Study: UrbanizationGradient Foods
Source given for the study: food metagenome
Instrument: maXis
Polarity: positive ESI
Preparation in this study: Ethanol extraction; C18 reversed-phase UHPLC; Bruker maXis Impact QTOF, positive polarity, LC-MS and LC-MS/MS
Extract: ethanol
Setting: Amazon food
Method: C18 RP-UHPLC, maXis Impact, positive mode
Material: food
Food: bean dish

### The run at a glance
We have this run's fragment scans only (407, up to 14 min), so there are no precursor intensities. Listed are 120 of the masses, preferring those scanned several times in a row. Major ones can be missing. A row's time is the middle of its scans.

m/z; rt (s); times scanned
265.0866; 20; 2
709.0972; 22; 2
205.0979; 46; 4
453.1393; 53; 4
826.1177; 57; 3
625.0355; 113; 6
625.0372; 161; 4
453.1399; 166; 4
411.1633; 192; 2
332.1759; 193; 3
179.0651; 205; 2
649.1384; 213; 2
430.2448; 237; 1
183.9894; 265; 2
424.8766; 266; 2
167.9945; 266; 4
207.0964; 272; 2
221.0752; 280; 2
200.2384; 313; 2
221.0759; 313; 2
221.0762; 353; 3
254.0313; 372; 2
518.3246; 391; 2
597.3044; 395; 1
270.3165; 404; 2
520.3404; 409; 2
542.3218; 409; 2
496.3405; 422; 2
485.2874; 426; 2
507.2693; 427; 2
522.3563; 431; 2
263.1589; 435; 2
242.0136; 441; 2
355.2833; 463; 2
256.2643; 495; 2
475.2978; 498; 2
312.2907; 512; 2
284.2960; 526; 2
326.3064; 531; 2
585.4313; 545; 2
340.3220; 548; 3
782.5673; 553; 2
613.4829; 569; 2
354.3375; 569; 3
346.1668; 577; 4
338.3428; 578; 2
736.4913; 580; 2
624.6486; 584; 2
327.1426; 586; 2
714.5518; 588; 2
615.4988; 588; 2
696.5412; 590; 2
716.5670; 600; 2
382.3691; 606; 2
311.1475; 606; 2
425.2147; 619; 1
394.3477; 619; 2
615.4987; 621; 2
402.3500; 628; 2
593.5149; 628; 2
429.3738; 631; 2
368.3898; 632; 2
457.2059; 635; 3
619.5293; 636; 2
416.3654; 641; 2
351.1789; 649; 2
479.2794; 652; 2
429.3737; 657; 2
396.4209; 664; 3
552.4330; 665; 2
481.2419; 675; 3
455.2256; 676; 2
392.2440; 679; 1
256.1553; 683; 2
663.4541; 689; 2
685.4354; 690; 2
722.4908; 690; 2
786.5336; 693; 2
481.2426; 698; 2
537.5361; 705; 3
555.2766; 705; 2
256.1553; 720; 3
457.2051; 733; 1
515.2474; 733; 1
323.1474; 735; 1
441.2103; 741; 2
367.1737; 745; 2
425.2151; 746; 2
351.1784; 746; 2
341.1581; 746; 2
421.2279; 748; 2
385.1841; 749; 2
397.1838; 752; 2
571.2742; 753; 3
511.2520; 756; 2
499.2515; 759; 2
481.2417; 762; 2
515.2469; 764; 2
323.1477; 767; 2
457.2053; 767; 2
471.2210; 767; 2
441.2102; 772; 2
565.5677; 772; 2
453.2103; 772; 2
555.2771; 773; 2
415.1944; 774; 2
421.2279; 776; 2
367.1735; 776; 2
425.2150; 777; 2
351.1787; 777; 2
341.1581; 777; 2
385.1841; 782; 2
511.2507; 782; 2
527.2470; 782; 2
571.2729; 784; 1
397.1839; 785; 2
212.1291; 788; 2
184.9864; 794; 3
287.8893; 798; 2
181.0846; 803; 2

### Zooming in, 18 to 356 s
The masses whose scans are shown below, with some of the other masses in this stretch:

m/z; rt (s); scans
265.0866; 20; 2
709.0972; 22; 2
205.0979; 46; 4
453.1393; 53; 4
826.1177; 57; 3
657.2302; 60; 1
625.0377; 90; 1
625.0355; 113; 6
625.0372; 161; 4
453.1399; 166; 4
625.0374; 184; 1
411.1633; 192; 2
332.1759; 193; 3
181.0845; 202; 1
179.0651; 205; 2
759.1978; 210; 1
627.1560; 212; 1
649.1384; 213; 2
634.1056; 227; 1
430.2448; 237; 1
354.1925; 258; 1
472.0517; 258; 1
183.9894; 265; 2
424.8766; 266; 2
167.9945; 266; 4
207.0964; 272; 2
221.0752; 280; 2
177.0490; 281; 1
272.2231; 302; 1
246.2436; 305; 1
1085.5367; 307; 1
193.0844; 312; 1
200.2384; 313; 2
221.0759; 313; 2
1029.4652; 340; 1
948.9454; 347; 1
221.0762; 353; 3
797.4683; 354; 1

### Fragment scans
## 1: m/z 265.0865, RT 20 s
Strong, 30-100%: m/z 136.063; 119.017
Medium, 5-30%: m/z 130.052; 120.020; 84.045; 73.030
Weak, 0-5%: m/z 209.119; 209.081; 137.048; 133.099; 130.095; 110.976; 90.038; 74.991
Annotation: [M+H]+ of C9H16N2O5S; best candidate, uncertain: Glutamyl-S-methylcysteine, CSCC(NC(=O)CCC(N)C(=O)O)C(=O)O. Likely class: Carboxylic acids and derivatives.
Candidates for C9H16N2O5S [M+H]+, with the chance of each: Glutamyl-S-methylcysteine, CSCC(NC(=O)CCC(N)C(=O)O)C(=O)O, p=68%; other, p=32%
Assigned peaks: 73.030 C3H5O2+; 74.991 C2H3OS+; 84.045 C4H6NO+; 119.017 C4H7O2S+; 130.052 C5H8NO3+; 136.063 C4H10NO4+

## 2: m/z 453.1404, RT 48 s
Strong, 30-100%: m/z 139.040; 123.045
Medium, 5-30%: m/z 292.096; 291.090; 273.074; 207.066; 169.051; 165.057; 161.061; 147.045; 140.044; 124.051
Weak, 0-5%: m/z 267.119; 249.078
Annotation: Tentatively Catechin 7-O-glucopyranoside, OCC1OC(Oc2cc(O)c3c(c2)OC(c2ccc(O)c(O)c2)C(O)C3)C(O)C(O)C1O or a related isomer (C21H24O11, [M+H]+).
Candidates for C21H24O11 [M+H]+, with the chance of each: Catechin 7-O-glucopyranoside, OCC1OC(Oc2cc(O)c3c(c2)OC(c2ccc(O)c(O)c2)C(O)C3)C(O)C(O)C1O, p=31%; Catechin-5-O-glucoside, OCC1OC(Oc2cc(O)cc3c2CC(O)C(c2ccc(O)c(O)c2)O3)C(O)C(O)C1O, p=17%; Catechin 4'-O-glucopyranoside, OCC1OC(Oc2ccc(C3Oc4cc(O)cc(O)c4CC3O)cc2O)C(O)C(O)C1O, p=7%; Catechin 3'-glucoside, OCC1OC(Oc2cc(C3Oc4cc(O)cc(O)c4CC3O)ccc2O)C(O)C(O)C1O, p=5%; other, p=40%
Assigned peaks: 139.040 C7H7O3+; 147.045 C9H7O2+; 161.061 C10H9O2+; 165.057 C9H9O3+; 169.051 C8H9O4+; 207.066 C11H11O4+; 249.078 C13H13O5+; 291.090 C15H15O6+

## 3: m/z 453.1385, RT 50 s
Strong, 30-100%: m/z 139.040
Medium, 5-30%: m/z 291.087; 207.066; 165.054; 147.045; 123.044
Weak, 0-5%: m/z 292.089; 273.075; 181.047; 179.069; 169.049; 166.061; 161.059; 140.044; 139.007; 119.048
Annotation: Tentatively Catechin 7-O-glucopyranoside, OCC1OC(Oc2cc(O)c3c(c2)OC(c2ccc(O)c(O)c2)C(O)C3)C(O)C(O)C1O or a related isomer (C21H24O11, [M+H]+).
Candidates for C21H24O11 [M+H]+, with the chance of each: Catechin 7-O-glucopyranoside, OCC1OC(Oc2cc(O)c3c(c2)OC(c2ccc(O)c(O)c2)C(O)C3)C(O)C(O)C1O, p=31%; Catechin-5-O-glucoside, OCC1OC(Oc2cc(O)cc3c2CC(O)C(c2ccc(O)c(O)c2)O3)C(O)C(O)C1O, p=17%; Catechin 4'-O-glucopyranoside, OCC1OC(Oc2ccc(C3Oc4cc(O)cc(O)c4CC3O)cc2O)C(O)C(O)C1O, p=7%; Catechin 3'-glucoside, OCC1OC(Oc2cc(C3Oc4cc(O)cc(O)c4CC3O)ccc2O)C(O)C(O)C1O, p=5%; other, p=40%
Assigned peaks: 139.040 C7H7O3+; 147.045 C9H7O2+; 207.066 C11H11O4+; 291.087 C15H15O6+

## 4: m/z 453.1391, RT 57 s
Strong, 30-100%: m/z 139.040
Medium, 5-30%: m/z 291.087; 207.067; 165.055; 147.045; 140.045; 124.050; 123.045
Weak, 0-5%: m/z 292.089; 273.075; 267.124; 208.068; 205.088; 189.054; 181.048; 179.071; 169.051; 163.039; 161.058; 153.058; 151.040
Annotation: Tentatively Catechin 7-O-glucopyranoside, OCC1OC(Oc2cc(O)c3c(c2)OC(c2ccc(O)c(O)c2)C(O)C3)C(O)C(O)C1O or a related isomer (C21H24O11, [M+H]+). Likely class: Flavonoids.
Candidates for C21H24O11 [M+H]+, with the chance of each: Catechin 7-O-glucopyranoside, OCC1OC(Oc2cc(O)c3c(c2)OC(c2ccc(O)c(O)c2)C(O)C3)C(O)C(O)C1O, p=31%; Catechin-5-O-glucoside, OCC1OC(Oc2cc(O)cc3c2CC(O)C(c2ccc(O)c(O)c2)O3)C(O)C(O)C1O, p=17%; Catechin 4'-O-glucopyranoside, OCC1OC(Oc2ccc(C3Oc4cc(O)cc(O)c4CC3O)cc2O)C(O)C(O)C1O, p=7%; Catechin 3'-glucoside, OCC1OC(Oc2cc(C3Oc4cc(O)cc(O)c4CC3O)ccc2O)C(O)C(O)C1O, p=5%; other, p=40%
Assigned peaks: 139.040 C7H7O3+; 147.045 C9H7O2+; 163.039 C9H7O3+; 165.055 C9H9O3+; 207.067 C11H11O4+; 291.087 C15H15O6+

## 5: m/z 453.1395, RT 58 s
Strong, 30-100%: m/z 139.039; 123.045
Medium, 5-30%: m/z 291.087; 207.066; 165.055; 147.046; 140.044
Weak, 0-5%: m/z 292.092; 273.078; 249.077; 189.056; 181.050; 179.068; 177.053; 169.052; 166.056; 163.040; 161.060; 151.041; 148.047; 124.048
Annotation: Tentatively Catechin 7-O-glucopyranoside, OCC1OC(Oc2cc(O)c3c(c2)OC(c2ccc(O)c(O)c2)C(O)C3)C(O)C(O)C1O or a related isomer (C21H24O11, [M+H]+).
Candidates for C21H24O11 [M+H]+, with the chance of each: Catechin 7-O-glucopyranoside, OCC1OC(Oc2cc(O)c3c(c2)OC(c2ccc(O)c(O)c2)C(O)C3)C(O)C(O)C1O, p=31%; Catechin-5-O-glucoside, OCC1OC(Oc2cc(O)cc3c2CC(O)C(c2ccc(O)c(O)c2)O3)C(O)C(O)C1O, p=17%; Catechin 4'-O-glucopyranoside, OCC1OC(Oc2ccc(C3Oc4cc(O)cc(O)c4CC3O)cc2O)C(O)C(O)C1O, p=7%; Catechin 3'-glucoside, OCC1OC(Oc2cc(C3Oc4cc(O)cc(O)c4CC3O)ccc2O)C(O)C(O)C1O, p=5%; other, p=40%
Assigned peaks: 139.039 C7H7O3+; 147.046 C9H7O2+; 151.041 C8H7O3+; 161.060 C10H9O2+; 165.055 C9H9O3+; 207.066 C11H11O4+; 291.087 C15H15O6+

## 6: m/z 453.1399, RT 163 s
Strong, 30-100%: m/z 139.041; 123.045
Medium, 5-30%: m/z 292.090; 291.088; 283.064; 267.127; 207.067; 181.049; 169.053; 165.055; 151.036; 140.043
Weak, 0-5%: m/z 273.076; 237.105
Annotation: Tentatively Catechin 7-O-glucopyranoside, OCC1OC(Oc2cc(O)c3c(c2)OC(c2ccc(O)c(O)c2)C(O)C3)C(O)C(O)C1O or a related isomer (C21H24O11, [M+H]+). Likely class: Flavonoids.
Candidates for C21H24O11 [M+H]+, with the chance of each: Catechin 7-O-glucopyranoside, OCC1OC(Oc2cc(O)c3c(c2)OC(c2ccc(O)c(O)c2)C(O)C3)C(O)C(O)C1O, p=31%; Catechin-5-O-glucoside, OCC1OC(Oc2cc(O)cc3c2CC(O)C(c2ccc(O)c(O)c2)O3)C(O)C(O)C1O, p=17%; Catechin 4'-O-glucopyranoside, OCC1OC(Oc2ccc(C3Oc4cc(O)cc(O)c4CC3O)cc2O)C(O)C(O)C1O, p=7%; Catechin 3'-glucoside, OCC1OC(Oc2cc(C3Oc4cc(O)cc(O)c4CC3O)ccc2O)C(O)C(O)C1O, p=5%; other, p=40%
Assigned peaks: 139.041 C7H7O3+; 165.055 C9H9O3+; 207.067 C11H11O4+; 273.076 C15H13O5+; 291.088 C15H15O6+

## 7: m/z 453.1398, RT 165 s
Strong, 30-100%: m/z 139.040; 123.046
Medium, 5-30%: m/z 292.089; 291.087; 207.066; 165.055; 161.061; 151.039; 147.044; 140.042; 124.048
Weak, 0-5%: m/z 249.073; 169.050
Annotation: Tentatively Catechin 7-O-glucopyranoside, OCC1OC(Oc2cc(O)c3c(c2)OC(c2ccc(O)c(O)c2)C(O)C3)C(O)C(O)C1O or a related isomer (C21H24O11, [M+H]+). Likely class: Flavonoids.
Candidates for C21H24O11 [M+H]+, with the chance of each: Catechin 7-O-glucopyranoside, OCC1OC(Oc2cc(O)c3c(c2)OC(c2ccc(O)c(O)c2)C(O)C3)C(O)C(O)C1O, p=32%; Catechin-5-O-glucoside, OCC1OC(Oc2cc(O)cc3c2CC(O)C(c2ccc(O)c(O)c2)O3)C(O)C(O)C1O, p=17%; Catechin 4'-O-glucopyranoside, OCC1OC(Oc2ccc(C3Oc4cc(O)cc(O)c4CC3O)cc2O)C(O)C(O)C1O, p=7%; Catechin 3'-glucoside, OCC1OC(Oc2cc(C3Oc4cc(O)cc(O)c4CC3O)ccc2O)C(O)C(O)C1O, p=5%; other, p=39%
Assigned peaks: 139.040 C7H7O3+; 147.044 C9H7O2+; 151.039 C8H7O3+; 161.061 C10H9O2+; 165.055 C9H9O3+; 169.050 C8H9O4+; 207.066 C11H11O4+; 291.087 C15H15O6+

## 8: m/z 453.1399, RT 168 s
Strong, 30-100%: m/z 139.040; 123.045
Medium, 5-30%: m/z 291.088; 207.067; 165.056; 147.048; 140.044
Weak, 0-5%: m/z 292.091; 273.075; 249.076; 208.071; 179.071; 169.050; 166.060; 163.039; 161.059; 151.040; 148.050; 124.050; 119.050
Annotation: Tentatively Catechin 7-O-glucopyranoside, OCC1OC(Oc2cc(O)c3c(c2)OC(c2ccc(O)c(O)c2)C(O)C3)C(O)C(O)C1O or a related isomer (C21H24O11, [M+H]+). Likely class: Flavonoids.
Candidates for C21H24O11 [M+H]+, with the chance of each: Catechin 7-O-glucopyranoside, OCC1OC(Oc2cc(O)c3c(c2)OC(c2ccc(O)c(O)c2)C(O)C3)C(O)C(O)C1O, p=31%; Catechin-5-O-glucoside, OCC1OC(Oc2cc(O)cc3c2CC(O)C(c2ccc(O)c(O)c2)O3)C(O)C(O)C1O, p=17%; Catechin 4'-O-glucopyranoside, OCC1OC(Oc2ccc(C3Oc4cc(O)cc(O)c4CC3O)cc2O)C(O)C(O)C1O, p=7%; Catechin 3'-glucoside, OCC1OC(Oc2cc(C3Oc4cc(O)cc(O)c4CC3O)ccc2O)C(O)C(O)C1O, p=5%; other, p=40%
Assigned peaks: 139.040 C7H7O3+; 165.056 C9H9O3+; 207.067 C11H11O4+; 291.088 C15H15O6+

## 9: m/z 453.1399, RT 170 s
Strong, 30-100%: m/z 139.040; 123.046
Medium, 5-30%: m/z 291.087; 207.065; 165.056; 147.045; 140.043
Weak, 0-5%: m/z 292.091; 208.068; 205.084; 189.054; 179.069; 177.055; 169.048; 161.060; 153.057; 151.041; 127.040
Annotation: Tentatively Catechin 7-O-glucopyranoside, OCC1OC(Oc2cc(O)c3c(c2)OC(c2ccc(O)c(O)c2)C(O)C3)C(O)C(O)C1O or a related isomer (C21H24O11, [M+H]+). Likely class: Flavonoids.
Candidates for C21H24O11 [M+H]+, with the chance of each: Catechin 7-O-glucopyranoside, OCC1OC(Oc2cc(O)c3c(c2)OC(c2ccc(O)c(O)c2)C(O)C3)C(O)C(O)C1O, p=31%; Catechin-5-O-glucoside, OCC1OC(Oc2cc(O)cc3c2CC(O)C(c2ccc(O)c(O)c2)O3)C(O)C(O)C1O, p=17%; Catechin 4'-O-glucopyranoside, OCC1OC(Oc2ccc(C3Oc4cc(O)cc(O)c4CC3O)cc2O)C(O)C(O)C1O, p=7%; Catechin 3'-glucoside, OCC1OC(Oc2cc(C3Oc4cc(O)cc(O)c4CC3O)ccc2O)C(O)C(O)C1O, p=5%; other, p=40%
Assigned peaks: 139.040 C7H7O3+; 147.045 C9H7O2+; 165.056 C9H9O3+; 207.065 C11H11O4+; 291.087 C15H15O6+

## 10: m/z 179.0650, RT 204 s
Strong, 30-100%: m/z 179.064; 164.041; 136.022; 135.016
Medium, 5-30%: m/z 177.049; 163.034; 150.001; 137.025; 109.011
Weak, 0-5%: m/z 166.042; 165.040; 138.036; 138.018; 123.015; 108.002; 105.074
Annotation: [M+H]+ of C9H10N2S; best candidate, uncertain: N,N-dimethyl-1,3-benzothiazol-2-amine, CN(C)c1nc2ccccc2s1.
Candidates for C9H10N2S [M+H]+, with the chance of each: N,N-dimethyl-1,3-benzothiazol-2-amine, CN(C)c1nc2ccccc2s1, p=67%; other, p=33%
Assigned peaks: 109.011 C6H5S+; 136.022 C7H6NS+; 163.034 C8H7N2S+

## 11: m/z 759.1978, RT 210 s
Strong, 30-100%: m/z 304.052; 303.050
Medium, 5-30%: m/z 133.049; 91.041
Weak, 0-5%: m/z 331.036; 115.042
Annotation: C32H39O21+; most likely C32H38O21 as [M+H]+. No structure assigned. Likely class: Flavonoids.
Candidates for C32H38O21 [M+H]+, with the chance of each: O=c1c(OC2OC(CO)C(O)C(O)C2OC2OCC(O)C(OC3OC(CO)C(O)C(O)C3O)C2O)c(-c2ccc(O)c(O)c2)oc2cc(O)cc(O)c12, p=7%; O=c1c(OC2OC(CO)C(O)C(O)C2OC2OCC(O)C(O)C2O)c(-c2ccc(O)c(O)c2)oc2cc(OC3OC(CO)C(O)C(O)C3O)cc(O)c12, p=4%; other, p=89%
Assigned peaks: 133.049 C5H9O4+; 303.050 C15H11O7+

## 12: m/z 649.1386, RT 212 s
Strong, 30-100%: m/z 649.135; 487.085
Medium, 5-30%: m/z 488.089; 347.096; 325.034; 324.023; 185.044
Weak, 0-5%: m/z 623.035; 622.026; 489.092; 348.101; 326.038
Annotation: Losses from the precursor: C6H10O5 to 487.085, C12H20O10 to 325.034. No confident formula. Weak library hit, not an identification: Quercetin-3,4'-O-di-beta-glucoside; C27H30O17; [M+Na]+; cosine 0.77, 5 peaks.

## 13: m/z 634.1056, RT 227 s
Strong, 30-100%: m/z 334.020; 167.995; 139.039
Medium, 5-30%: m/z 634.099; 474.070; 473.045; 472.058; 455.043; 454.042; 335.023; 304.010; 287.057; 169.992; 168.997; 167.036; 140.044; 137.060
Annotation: Losses from the precursor: C6H10O5 to 472.058, C6H12O6 to 454.042. Formula candidates: C19H30N3O17P2+ 0.38. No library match.

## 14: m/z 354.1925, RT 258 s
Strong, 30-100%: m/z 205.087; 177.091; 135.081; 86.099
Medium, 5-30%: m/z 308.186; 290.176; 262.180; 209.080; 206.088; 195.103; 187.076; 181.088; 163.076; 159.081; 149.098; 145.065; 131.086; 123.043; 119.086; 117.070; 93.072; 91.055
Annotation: C18H28NO6+; most likely C18H27NO6 as [M+H]+. No structure assigned. Likely class: Carboxylic acids and derivatives.
Assigned peaks: 91.055 C7H7+; 117.070 C9H9+; 119.086 C9H11+; 131.086 C10H11+; 135.081 C9H11O+; 145.065 C10H9O+; 149.098 C10H13O+; 159.081 C11H11O+; 163.076 C10H11O2+; 177.091 C11H13O2+; 181.088 C10H13O3+; 187.076 C12H11O2+; 205.087 C12H13O3+; 290.176 C17H24NO3+; 308.186 C17H26NO4+

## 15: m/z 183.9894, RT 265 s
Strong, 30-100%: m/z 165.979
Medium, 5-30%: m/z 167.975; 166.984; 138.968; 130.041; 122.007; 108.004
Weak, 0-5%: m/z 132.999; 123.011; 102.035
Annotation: [M+H]+ of C7H5NOS2; best candidate, uncertain: 2-hydroxysulfanyl-1,3-benzothiazole, OSc1nc2ccccc2s1.
Candidates for C7H5NOS2 [M+H]+, with the chance of each: 2-hydroxysulfanyl-1,3-benzothiazole, OSc1nc2ccccc2s1, p=60%; other, p=40%
Assigned peaks: 122.007 C6H4NS+; 165.979 C7H4NS2+

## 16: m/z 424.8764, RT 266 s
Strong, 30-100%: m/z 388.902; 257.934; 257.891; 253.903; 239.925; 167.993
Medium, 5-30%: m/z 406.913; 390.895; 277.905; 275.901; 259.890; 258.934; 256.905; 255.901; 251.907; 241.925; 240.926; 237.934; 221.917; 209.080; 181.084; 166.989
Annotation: Reads as inorganic or metal-containing ion.

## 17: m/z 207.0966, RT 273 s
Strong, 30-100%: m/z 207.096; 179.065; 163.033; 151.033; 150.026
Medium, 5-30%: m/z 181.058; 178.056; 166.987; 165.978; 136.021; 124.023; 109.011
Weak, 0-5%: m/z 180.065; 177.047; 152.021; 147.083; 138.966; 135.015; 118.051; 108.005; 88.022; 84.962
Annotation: [M+H]+ of C11H14N2S; best candidate, uncertain: N,N-diethyl-1,3-benzothiazol-2-amine, CCN(CC)c1nc2ccccc2s1. Likely class: Benzothiazoles.
Candidates for C11H14N2S [M+H]+, with the chance of each: N,N-diethyl-1,3-benzothiazol-2-amine, CCN(CC)c1nc2ccccc2s1, p=66%; other, p=34%
Assigned peaks: 109.011 C6H5S+; 124.023 C6H6NS+; 151.033 C7H7N2S+; 163.033 C8H7N2S+; 207.096 C11H15N2S+ (precursor)

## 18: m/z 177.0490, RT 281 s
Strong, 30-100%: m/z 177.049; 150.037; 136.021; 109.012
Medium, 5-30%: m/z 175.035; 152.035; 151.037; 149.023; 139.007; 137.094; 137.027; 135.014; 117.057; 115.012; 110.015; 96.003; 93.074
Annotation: Best ion formula, uncertain: C9H9N2S+. May be an in-source fragment.

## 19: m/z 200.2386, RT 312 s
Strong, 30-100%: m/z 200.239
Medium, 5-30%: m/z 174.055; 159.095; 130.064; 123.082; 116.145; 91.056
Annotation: Best ion formula, uncertain: C13H30N+.

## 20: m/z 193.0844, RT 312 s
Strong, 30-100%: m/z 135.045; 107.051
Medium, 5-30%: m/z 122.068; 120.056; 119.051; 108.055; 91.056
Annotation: No confident formula. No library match.

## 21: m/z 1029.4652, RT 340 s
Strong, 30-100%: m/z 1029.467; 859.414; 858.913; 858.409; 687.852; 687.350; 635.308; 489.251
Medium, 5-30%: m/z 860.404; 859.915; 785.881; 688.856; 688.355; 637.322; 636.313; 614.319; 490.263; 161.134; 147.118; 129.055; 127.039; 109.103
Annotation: Fragments with one fitting formula: 161.134 C12H17+, 147.118 C11H15+, 109.103 C8H13+. No confident formula. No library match.

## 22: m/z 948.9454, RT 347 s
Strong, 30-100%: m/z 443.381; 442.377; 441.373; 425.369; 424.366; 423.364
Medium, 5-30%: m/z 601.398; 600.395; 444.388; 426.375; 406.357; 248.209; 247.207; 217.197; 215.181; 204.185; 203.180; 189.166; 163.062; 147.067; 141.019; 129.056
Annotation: No confident formula. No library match.

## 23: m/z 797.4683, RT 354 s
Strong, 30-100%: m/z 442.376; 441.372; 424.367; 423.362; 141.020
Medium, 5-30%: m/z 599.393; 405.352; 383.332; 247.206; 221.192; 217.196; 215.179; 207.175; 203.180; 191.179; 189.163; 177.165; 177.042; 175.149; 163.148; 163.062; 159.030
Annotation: Tentatively Soyasaponin III, CC1(C)CC(O)C2(C)CCC3(C)C(=CCC4C5(C)CCC(OC6OC(C(=O)O)C(O)C(O)C6OC6OC(CO)C(O)C(O)C6O)C(C)(CO)C5CCC43C)C2C1 or a related isomer (C42H68O14, [M+H]+). Likely class: Prenol lipids.
Assigned peaks: 141.020 C6H5O4+; 159.030 C6H7O5+; 163.062 C6H11O5+; 163.148 C12H19+; 175.149 C13H19+; 177.042 C6H9O6+; 177.165 C13H21+; 191.179 C14H23+; 203.180 C15H23+; 207.175 C14H23O+; 215.179 C16H23+; 217.196 C16H25+; 221.192 C15H25O+; 247.206 C17H27O+; 383.332 C27H43O+; 405.352 C30H45+; 423.362 C30H47O+

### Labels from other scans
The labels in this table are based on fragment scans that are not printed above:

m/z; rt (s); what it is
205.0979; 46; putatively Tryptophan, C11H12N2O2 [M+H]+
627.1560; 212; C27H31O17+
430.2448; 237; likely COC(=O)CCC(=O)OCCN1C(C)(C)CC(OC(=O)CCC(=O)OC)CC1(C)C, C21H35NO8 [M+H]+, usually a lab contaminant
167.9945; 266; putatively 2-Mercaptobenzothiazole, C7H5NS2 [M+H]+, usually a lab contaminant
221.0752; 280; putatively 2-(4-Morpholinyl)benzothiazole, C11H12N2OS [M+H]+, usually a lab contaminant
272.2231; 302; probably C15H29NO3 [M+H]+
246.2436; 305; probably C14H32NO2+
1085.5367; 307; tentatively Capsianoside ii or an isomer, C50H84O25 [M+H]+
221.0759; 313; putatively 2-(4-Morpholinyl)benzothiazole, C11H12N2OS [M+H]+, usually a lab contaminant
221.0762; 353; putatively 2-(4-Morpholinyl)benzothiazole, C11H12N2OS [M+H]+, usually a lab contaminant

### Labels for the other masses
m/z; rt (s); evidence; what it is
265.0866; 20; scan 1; tentatively Glutamyl-S-methylcysteine, C9H16N2O5S [M+H]+
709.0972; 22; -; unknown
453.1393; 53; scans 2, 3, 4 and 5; tentatively Catechin 7-O-glucopyranoside or an isomer, C21H24O11 [M+H]+
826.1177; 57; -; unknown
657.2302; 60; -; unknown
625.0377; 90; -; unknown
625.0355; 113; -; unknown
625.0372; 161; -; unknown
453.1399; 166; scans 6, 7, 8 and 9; tentatively Catechin 7-O-glucopyranoside or an isomer, C21H24O11 [M+H]+
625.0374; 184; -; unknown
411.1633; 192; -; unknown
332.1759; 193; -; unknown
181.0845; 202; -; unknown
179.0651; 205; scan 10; tentatively N,N-dimethyl-1,3-benzothiazol-2-amine, C9H10N2S [M+H]+, usually a lab contaminant
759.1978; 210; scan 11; probably C32H38O21 [M+H]+
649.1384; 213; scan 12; unknown
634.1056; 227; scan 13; unknown
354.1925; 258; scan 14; probably C18H27NO6 [M+H]+
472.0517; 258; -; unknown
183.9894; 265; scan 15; tentatively 2-hydroxysulfanyl-1,3-benzothiazole, C7H5NOS2 [M+H]+, usually a lab contaminant
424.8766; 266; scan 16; probably an inorganic or metal-containing ion
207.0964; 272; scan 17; tentatively N,N-diethyl-1,3-benzothiazol-2-amine, C11H14N2S [M+H]+, usually a lab contaminant
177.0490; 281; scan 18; tentatively C9H9N2S+
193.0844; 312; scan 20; unknown
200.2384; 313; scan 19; tentatively C13H30N+
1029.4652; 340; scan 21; unknown
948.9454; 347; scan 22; unknown
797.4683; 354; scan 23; tentatively Soyasaponin III or an isomer, C42H68O14 [M+H]+